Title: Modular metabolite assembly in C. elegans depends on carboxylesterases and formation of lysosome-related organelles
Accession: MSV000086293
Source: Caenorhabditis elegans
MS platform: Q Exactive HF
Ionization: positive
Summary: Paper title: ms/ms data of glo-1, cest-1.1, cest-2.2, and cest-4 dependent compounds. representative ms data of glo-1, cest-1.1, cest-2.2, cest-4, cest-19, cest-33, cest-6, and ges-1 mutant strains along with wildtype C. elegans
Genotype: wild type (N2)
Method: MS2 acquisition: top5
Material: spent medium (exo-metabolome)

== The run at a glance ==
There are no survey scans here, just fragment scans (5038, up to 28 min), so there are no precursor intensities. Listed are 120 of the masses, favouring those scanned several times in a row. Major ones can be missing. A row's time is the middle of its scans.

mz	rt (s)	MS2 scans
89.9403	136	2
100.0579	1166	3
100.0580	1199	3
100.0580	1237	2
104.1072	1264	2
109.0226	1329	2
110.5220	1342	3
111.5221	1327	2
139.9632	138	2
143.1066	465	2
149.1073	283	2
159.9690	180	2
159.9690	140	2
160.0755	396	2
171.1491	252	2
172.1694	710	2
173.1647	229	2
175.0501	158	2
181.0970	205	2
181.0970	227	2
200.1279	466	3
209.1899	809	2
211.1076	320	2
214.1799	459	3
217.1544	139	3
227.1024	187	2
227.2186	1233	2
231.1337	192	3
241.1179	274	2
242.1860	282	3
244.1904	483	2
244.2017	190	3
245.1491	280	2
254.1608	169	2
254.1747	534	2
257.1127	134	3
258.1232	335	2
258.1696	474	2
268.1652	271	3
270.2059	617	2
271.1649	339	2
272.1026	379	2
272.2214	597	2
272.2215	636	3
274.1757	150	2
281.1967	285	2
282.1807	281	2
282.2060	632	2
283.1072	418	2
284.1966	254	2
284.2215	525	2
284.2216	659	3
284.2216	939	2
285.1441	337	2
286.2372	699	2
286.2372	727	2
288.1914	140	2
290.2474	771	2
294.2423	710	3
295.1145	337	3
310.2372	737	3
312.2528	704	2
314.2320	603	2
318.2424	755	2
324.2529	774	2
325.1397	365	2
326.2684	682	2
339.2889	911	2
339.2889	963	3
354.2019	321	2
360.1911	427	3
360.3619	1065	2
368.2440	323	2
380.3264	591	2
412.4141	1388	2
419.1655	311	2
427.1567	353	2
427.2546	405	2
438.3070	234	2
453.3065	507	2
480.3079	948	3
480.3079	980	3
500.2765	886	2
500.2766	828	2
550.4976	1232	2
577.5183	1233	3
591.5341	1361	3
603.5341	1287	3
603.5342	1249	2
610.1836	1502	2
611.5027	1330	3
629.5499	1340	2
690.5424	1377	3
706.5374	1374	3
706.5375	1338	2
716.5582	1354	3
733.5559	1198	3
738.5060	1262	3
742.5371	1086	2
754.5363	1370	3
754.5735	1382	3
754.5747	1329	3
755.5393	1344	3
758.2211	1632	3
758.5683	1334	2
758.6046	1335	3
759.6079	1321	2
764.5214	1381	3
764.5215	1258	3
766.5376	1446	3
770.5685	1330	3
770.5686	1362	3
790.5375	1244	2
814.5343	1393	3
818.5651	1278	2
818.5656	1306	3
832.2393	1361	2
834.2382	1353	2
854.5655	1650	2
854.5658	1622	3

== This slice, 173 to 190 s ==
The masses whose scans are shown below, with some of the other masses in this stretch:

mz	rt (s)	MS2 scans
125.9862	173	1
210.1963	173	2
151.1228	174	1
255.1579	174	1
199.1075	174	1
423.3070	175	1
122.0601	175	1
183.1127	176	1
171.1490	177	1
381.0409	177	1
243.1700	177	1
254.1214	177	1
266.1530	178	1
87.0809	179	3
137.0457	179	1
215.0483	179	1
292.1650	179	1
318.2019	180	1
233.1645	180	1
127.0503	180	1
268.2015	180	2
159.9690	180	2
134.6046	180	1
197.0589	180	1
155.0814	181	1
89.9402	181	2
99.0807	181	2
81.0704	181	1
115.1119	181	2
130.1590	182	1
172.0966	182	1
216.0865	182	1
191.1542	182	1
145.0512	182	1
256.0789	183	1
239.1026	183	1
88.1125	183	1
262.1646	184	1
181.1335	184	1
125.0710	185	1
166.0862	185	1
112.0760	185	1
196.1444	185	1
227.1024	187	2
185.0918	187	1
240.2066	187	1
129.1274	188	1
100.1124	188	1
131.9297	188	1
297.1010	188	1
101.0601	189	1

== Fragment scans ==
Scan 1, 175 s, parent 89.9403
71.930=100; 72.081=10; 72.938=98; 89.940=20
Reads as inorganic or metal-containing ion.

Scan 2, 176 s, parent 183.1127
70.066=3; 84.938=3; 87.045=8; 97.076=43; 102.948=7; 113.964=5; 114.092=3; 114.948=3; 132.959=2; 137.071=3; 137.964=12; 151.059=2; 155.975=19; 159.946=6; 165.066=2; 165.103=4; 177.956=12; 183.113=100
C9H15N2O2+; most likely C9H14N2O2 as [M+H]+. No structure assigned.

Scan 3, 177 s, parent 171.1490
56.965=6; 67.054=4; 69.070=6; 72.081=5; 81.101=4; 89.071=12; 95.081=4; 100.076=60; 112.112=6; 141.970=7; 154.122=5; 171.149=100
Composition C9H19N2O+; not identified further.
Peak assignments:
- 67.054 = C5H7+ (loss of C4H12N2O)
- 69.070 = C5H9+ (loss of C4H10N2O)
- 72.081 = C4H10N+ (loss of C5H9NO)
- 89.071 = C3H9N2O+ (loss of C6H10)
- 100.076 = C5H10NO+ (loss of C4H9N)
- 112.112 = C7H14N+ (loss of C2H5NO)
- 171.149 = C9H19N2O+ precursor

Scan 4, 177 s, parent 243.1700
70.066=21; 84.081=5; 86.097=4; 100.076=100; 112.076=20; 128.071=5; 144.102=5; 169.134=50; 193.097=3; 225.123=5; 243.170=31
Tentative composition C12H23N2O3+.
Peak assignments:
- 70.066 = C4H8N+ (loss of C8H15NO3)
- 84.081 = C5H10N+ (loss of C7H13NO3)
- 100.076 = C5H10NO+ (loss of C7H13NO2)
- 112.076 = C6H10NO+ (loss of C6H13NO2)
- 128.071 = C6H10NO2+ (loss of C6H13NO)
- 144.102 = C7H14NO2+ (loss of C5H9NO)
- 169.134 = C9H17N2O+ (loss of C3H6O2)
- 243.170 = C12H23N2O3+ precursor

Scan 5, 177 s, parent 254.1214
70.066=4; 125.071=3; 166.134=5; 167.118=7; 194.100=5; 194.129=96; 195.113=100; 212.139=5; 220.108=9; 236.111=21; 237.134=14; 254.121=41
Mass differences fit H2O to 236.111. No formula scored well. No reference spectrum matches.

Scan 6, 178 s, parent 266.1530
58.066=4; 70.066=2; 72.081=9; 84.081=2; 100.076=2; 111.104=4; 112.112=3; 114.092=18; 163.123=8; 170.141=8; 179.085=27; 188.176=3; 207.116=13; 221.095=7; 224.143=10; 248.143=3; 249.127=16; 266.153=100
C10H24N3O3S+; most likely C10H23N3O3S as [M+H]+. No structure assigned.
Peak assignments:
- 58.066 = C3H8N+
- 70.066 = C4H8N+ (loss of C6H16N2O3S)
- 72.081 = C4H10N+ (loss of C6H14N2O3S)
- 84.081 = C5H10N+ (loss of C5H14N2O3S)
- 100.076 = C5H10NO+ (loss of C5H14N2O2S)
- 112.112 = C7H14N+ (loss of C3H10N2O3S)
- 114.092 = C6H12NO+ (loss of C4H12N2O2S)
- 163.123 = C10H15N2+
- 179.085 = C6H15N2O2S+ (loss of C4H9NO)
- 188.176 = C9H22N3O+ (loss of CH2O2S)
- 207.116 = C8H19N2O2S+ (loss of C2H5NO)
- 221.095 = C8H17N2O3S+ (loss of C2H7N)
- 224.143 = C8H22N3O2S+ (loss of C2H2O)
- 248.143 = C10H22N3O2S+ (loss of H2O)
- 249.127 = C10H21N2O3S+ (loss of NH3)
- 266.153 = C10H24N3O3S+ precursor

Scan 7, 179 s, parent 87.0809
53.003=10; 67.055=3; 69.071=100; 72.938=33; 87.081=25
Mass differences fit H2O to 69.071. Fragments with one fitting formula: 69.071 C5H9+. No formula scored well. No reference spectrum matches.

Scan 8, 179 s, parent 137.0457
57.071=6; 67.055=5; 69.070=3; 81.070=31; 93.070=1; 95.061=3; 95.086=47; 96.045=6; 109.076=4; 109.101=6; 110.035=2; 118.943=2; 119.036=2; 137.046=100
C5H5N4O+; most likely C5H4N4O as [M+H]+. No structure assigned.

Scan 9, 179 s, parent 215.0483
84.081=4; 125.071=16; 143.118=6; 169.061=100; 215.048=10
Tentative composition C8H11N2O3S+.
Peak assignments:
- 125.071 = C6H9N2O+ (loss of C2H2O2S)
- 169.061 = C7H9N2O3+ (loss of CH2S)
- 215.048 = C8H11N2O3S+ precursor

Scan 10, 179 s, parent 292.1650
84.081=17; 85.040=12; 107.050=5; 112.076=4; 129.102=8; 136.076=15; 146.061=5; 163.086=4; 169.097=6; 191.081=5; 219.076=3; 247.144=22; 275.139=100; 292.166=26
C15H22N3O3+; most likely C15H21N3O3 as [M+H]+. No structure assigned.
Peak assignments:
- 84.081 = C5H10N+
- 85.040 = C3H5N2O+
- 107.050 = C7H7O+ (loss of C8H15N3O2)
- 112.076 = C6H10NO+ (loss of C9H12N2O2)
- 129.102 = C6H13N2O+ (loss of C9H9NO2)
- 136.076 = C8H10NO+ (loss of C7H12N2O2)
- 146.061 = C9H8NO+ (loss of C6H14N2O2)
- 191.081 = C10H11N2O2+ (loss of C5H11NO)
- 247.144 = C14H19N2O2+ (loss of CH3NO)
- 275.139 = C15H19N2O3+ (loss of NH3)
- 292.166 = C15H22N3O3+ precursor

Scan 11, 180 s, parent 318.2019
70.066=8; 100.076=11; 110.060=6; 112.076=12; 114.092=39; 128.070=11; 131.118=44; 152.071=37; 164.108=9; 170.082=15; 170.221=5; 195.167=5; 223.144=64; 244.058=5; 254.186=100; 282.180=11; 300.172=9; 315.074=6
Mass differences fit CH2O2 + H2O to 254.186. Fragments with one fitting formula: 170.082 C8H12NO3+, 131.118 C6H15N2O+, 114.092 C6H12NO+, 112.076 C6H10NO+, 110.060 C6H8NO+, 100.076 C5H10NO+, 70.066 C4H8N+. No formula scored well. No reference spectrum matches.

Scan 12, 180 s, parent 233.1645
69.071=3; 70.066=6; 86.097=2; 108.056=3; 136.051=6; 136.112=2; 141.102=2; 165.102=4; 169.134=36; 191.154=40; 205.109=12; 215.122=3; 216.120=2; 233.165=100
Tentative composition C14H21N2O+.
Peak assignments:
- 69.071 = C5H9+ (loss of C9H12N2O)
- 70.066 = C4H8N+ (loss of C10H13NO)
- 86.097 = C5H12N+ (loss of C9H9NO)
- 136.112 = C9H14N+ (loss of C5H7NO)
- 141.102 = C7H13N2O+ (loss of C7H8)
- 165.102 = C9H13N2O+ (loss of C5H8)
- 169.134 = C9H17N2O+ (loss of C5H4)
- 191.154 = C12H19N2+ (loss of C2H2O)
- 233.165 = C14H21N2O+ precursor

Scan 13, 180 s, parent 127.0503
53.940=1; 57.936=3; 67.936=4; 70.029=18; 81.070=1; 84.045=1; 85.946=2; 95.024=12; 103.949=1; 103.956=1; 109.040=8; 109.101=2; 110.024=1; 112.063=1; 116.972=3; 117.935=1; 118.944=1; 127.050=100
C5H7N2O2+; most likely C5H6N2O2 as [M+H]+. No structure assigned. Likely class: Diazines.
Structure candidates for C5H6N2O2 [M+H]+, most likely first:
- 6-methoxy-1H-pyrimidin-2-one, COc1ccnc(=O)[nH]1, p=0.10
- 2-methoxy-1H-pyrimidin-6-one, COc1nccc(=O)[nH]1, p=0.06
- none of these, p=0.84
Peak assignments:
- 70.029 = C3H4NO+ (loss of C2H3NO)
- 84.045 = C4H6NO+ (loss of HNCO)
- 95.024 = C4H3N2O+ (loss of CH4O)
- 109.040 = C5H5N2O+ (loss of H2O)
- 127.050 = C5H7N2O2+ precursor

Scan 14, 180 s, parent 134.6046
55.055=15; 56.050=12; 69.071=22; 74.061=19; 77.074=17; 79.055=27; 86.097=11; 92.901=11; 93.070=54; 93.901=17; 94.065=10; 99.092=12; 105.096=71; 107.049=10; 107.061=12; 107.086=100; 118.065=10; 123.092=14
No formula scored well. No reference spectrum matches.

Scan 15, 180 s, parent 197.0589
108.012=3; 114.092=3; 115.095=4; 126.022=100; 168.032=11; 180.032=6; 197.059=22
C5H13N2O4S+; most likely C5H12N2O4S as [M+H]+. No structure assigned. Likely class: Carboxylic acids and derivatives.
Structure candidates for C5H12N2O4S [M+H]+, most likely first:
- 2-(3-aminopropanoylamino)ethanesulfonic acid, NCCC(=O)NCCS(=O)(=O)O (in silico), p=0.20
- 2-aminoethylsulfonyl 3-aminopropanoate, NCCC(=O)OS(=O)(=O)CCN, p=0.03
- none of these, p=0.77
Peak assignments:
- 126.022 = C2H8NO3S+ (loss of C3H5NO)
- 168.032 = C4H10NO4S+ (loss of CH3N)
- 180.032 = C5H10NO4S+ (loss of NH3)
- 197.059 = C5H13N2O4S+ precursor

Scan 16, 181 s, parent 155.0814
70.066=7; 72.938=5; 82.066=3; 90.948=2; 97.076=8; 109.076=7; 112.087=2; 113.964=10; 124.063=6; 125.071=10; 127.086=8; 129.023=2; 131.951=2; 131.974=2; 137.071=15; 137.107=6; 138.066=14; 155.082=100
C7H11N2O2+; most likely C7H10N2O2 as [M+H]+. No structure assigned.
Structure candidates for C7H10N2O2 [M+H]+, most likely first:
- Cyclo-prolylglycine, O=C1NCC(=O)N2CCCC12, p=0.13
- none of these, p=0.87
Peak assignments:
- 70.066 = C4H8N+ (loss of C3H3NO2)
- 82.066 = C5H8N+ (loss of C2H3NO2)
- 97.076 = C5H9N2+ (loss of C2H2O2)
- 109.076 = C6H9N2+ (loss of CH2O2)
- 124.063 = C6H8N2O+•
- 125.071 = C6H9N2O+ (loss of CH2O)
- 127.086 = C6H11N2O+ (loss of CO)
- 137.071 = C7H9N2O+ (loss of H2O)
- 155.082 = C7H11N2O2+ precursor

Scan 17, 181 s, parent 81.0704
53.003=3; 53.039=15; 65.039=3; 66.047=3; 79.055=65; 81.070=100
Mass differences fit C2H4 to 53.039. Fragments with one fitting formula: 79.055 C6H7+. No formula scored well. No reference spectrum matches.

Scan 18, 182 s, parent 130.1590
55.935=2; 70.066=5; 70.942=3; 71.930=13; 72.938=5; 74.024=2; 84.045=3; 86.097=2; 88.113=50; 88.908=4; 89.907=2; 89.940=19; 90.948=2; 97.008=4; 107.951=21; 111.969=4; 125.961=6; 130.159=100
Tentative composition C8H20N+.

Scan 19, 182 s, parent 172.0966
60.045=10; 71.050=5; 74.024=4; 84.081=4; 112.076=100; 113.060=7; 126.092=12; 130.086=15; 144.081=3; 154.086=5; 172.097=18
Composition C8H14NO3+; not identified further.
Peak assignments:
- 60.045 = C2H6NO+ (loss of C6H8O2)
- 71.050 = C4H7O+ (loss of C4H7NO2)
- 74.024 = C2H4NO2+ (loss of C6H10O)
- 112.076 = C6H10NO+ (loss of C2H4O2)
- 113.060 = C6H9O2+ (loss of C2H5NO)
- 126.092 = C7H12NO+ (loss of CH2O2)
- 130.086 = C6H12NO2+ (loss of C2H2O)
- 154.086 = C8H12NO2+ (loss of H2O)
- 172.097 = C8H14NO3+ precursor

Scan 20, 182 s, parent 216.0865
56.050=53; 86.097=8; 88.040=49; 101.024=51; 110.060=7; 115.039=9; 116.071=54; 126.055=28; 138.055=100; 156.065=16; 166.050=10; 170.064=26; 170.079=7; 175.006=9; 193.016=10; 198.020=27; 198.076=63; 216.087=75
Composition C9H14NO5+; not identified further.
Peak assignments:
- 56.050 = C3H6N+ (loss of C6H8O5)
- 86.097 = C5H12N+ (loss of C4H2O5)
- 88.040 = C3H6NO2+ (loss of C6H8O3)
- 101.024 = C4H5O3+ (loss of C5H9NO2)
- 110.060 = C6H8NO+ (loss of C3H6O4)
- 115.039 = C5H7O3+ (loss of C4H7NO2)
- 116.071 = C5H10NO2+ (loss of C4H4O3)
- 126.055 = C6H8NO2+ (loss of C3H6O3)
- 138.055 = C7H8NO2+ (loss of C2H6O3)
- 156.065 = C7H10NO3+ (loss of C2H4O2)
- 166.050 = C8H8NO3+
- 198.076 = C9H12NO4+ (loss of H2O)
- 216.087 = C9H14NO5+ precursor

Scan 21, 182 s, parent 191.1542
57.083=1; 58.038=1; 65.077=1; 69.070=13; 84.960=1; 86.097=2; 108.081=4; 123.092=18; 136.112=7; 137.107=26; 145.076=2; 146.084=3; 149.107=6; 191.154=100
Composition C12H19N2+; not identified further.
Peak assignments:
- 69.070 = C5H9+ (loss of C7H10N2)
- 86.097 = C5H12N+ (loss of C7H7N)
- 108.081 = C7H10N+ (loss of C5H9N)
- 123.092 = C7H11N2+ (loss of C5H8)
- 136.112 = C9H14N+ (loss of C3H5N)
- 137.107 = C8H13N2+ (loss of C4H6)
- 149.107 = C9H13N2+ (loss of C3H6)
- 191.154 = C12H19N2+ precursor

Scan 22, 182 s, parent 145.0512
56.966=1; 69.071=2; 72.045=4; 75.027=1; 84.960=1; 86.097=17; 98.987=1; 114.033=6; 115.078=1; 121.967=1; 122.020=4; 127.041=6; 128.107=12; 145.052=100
Mass differences fit H2O to 127.041. No formula scored well. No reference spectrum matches.

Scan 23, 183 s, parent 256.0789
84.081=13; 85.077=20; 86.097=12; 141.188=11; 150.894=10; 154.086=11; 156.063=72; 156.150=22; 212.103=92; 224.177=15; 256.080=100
Fragments with one fitting formula: 154.086 C8H12NO2+, 86.097 C5H12N+, 84.081 C5H10N+. No formula scored well. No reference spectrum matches.

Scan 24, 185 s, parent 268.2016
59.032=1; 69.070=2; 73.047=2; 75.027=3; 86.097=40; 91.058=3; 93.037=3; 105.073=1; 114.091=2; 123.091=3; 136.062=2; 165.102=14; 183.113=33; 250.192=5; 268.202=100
Tentative composition C14H26N3O2+.
Peak assignments:
- 69.070 = C5H9+ (loss of C9H17N3O2)
- 86.097 = C5H12N+ (loss of C9H14N2O2)
- 114.091 = C6H12NO+ (loss of C8H14N2O)
- 123.091 = C7H11N2+ (loss of C7H15NO2)
- 165.102 = C9H13N2O+ (loss of C5H13NO)
- 183.113 = C9H15N2O2+ (loss of C5H11N)
- 250.192 = C14H24N3O+ (loss of H2O)
- 268.202 = C14H26N3O2+ precursor

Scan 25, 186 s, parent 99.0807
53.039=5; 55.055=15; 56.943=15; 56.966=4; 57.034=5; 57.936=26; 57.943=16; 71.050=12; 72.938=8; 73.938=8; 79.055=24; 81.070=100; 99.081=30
Tentative composition C6H11O+.
Structure candidates for C6H10O [M+H]+, most likely first:
- 4-hexen-3-one, CC=CC(=O)CC, p=0.15
- Cyclohexanone, O=C1CCCCC1, p=0.04
- 3-methylcyclopentanone, CC1CCC(=O)C1, p=0.03
- none of these, p=0.78
Peak assignments:
- 53.039 = C4H5+ (loss of C2H6O)
- 55.055 = C4H7+ (loss of C2H4O)
- 57.034 = C3H5O+ (loss of C3H6)
- 71.050 = C4H7O+ (loss of C2H4)
- 81.070 = C6H9+ (loss of H2O)
- 99.081 = C6H11O+ precursor

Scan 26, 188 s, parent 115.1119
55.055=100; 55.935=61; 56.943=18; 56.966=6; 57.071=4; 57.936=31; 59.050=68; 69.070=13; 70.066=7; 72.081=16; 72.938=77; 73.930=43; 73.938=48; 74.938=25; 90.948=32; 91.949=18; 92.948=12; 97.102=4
C7H15O+; most likely C7H14O as [M+H]+. No structure assigned. Much of the strong signal is not assigned to this ion.

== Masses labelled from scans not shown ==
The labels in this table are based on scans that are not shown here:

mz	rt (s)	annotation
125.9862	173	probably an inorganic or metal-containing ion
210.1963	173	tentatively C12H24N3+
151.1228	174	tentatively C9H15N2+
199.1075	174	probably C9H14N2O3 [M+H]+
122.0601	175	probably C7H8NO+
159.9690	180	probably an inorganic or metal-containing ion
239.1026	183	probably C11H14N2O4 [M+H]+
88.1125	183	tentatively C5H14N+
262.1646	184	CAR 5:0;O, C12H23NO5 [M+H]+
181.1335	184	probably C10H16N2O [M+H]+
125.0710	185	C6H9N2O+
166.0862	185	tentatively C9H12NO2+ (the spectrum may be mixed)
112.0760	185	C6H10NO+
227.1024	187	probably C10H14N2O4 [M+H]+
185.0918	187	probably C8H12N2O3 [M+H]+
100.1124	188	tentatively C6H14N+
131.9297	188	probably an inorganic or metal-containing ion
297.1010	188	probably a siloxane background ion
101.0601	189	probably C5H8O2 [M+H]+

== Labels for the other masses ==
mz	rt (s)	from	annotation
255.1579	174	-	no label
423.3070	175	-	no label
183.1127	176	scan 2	probably C9H14N2O2 [M+H]+
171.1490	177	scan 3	C9H19N2O+
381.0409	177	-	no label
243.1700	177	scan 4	tentatively C12H23N2O3+
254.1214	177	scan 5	no label
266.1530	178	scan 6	probably C10H23N3O3S [M+H]+
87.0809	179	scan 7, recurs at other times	no label (perhaps background, or a peak's tail)
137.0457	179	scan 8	probably C5H4N4O [M+H]+
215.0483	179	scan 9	tentatively C8H11N2O3S+
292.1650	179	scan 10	probably C15H21N3O3 [M+H]+
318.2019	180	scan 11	no label
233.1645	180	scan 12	tentatively C14H21N2O+
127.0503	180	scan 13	probably C5H6N2O2 [M+H]+
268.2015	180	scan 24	tentatively C14H26N3O2+
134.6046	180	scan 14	no label
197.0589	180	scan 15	probably C5H12N2O4S [M+H]+
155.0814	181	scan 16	probably C7H10N2O2 [M+H]+
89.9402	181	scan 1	probably an inorganic or metal-containing ion
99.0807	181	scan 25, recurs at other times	tentatively C6H11O+ (perhaps background, or a peak's tail)
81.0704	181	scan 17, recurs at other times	no label (perhaps background, or a peak's tail)
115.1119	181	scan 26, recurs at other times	probably C7H14O [M+H]+ (the spectrum may be mixed) (perhaps background, or a peak's tail)
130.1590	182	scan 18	tentatively C8H20N+
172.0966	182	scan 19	C8H14NO3+
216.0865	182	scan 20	C9H14NO5+
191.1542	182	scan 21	C12H19N2+
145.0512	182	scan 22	no label
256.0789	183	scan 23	no label
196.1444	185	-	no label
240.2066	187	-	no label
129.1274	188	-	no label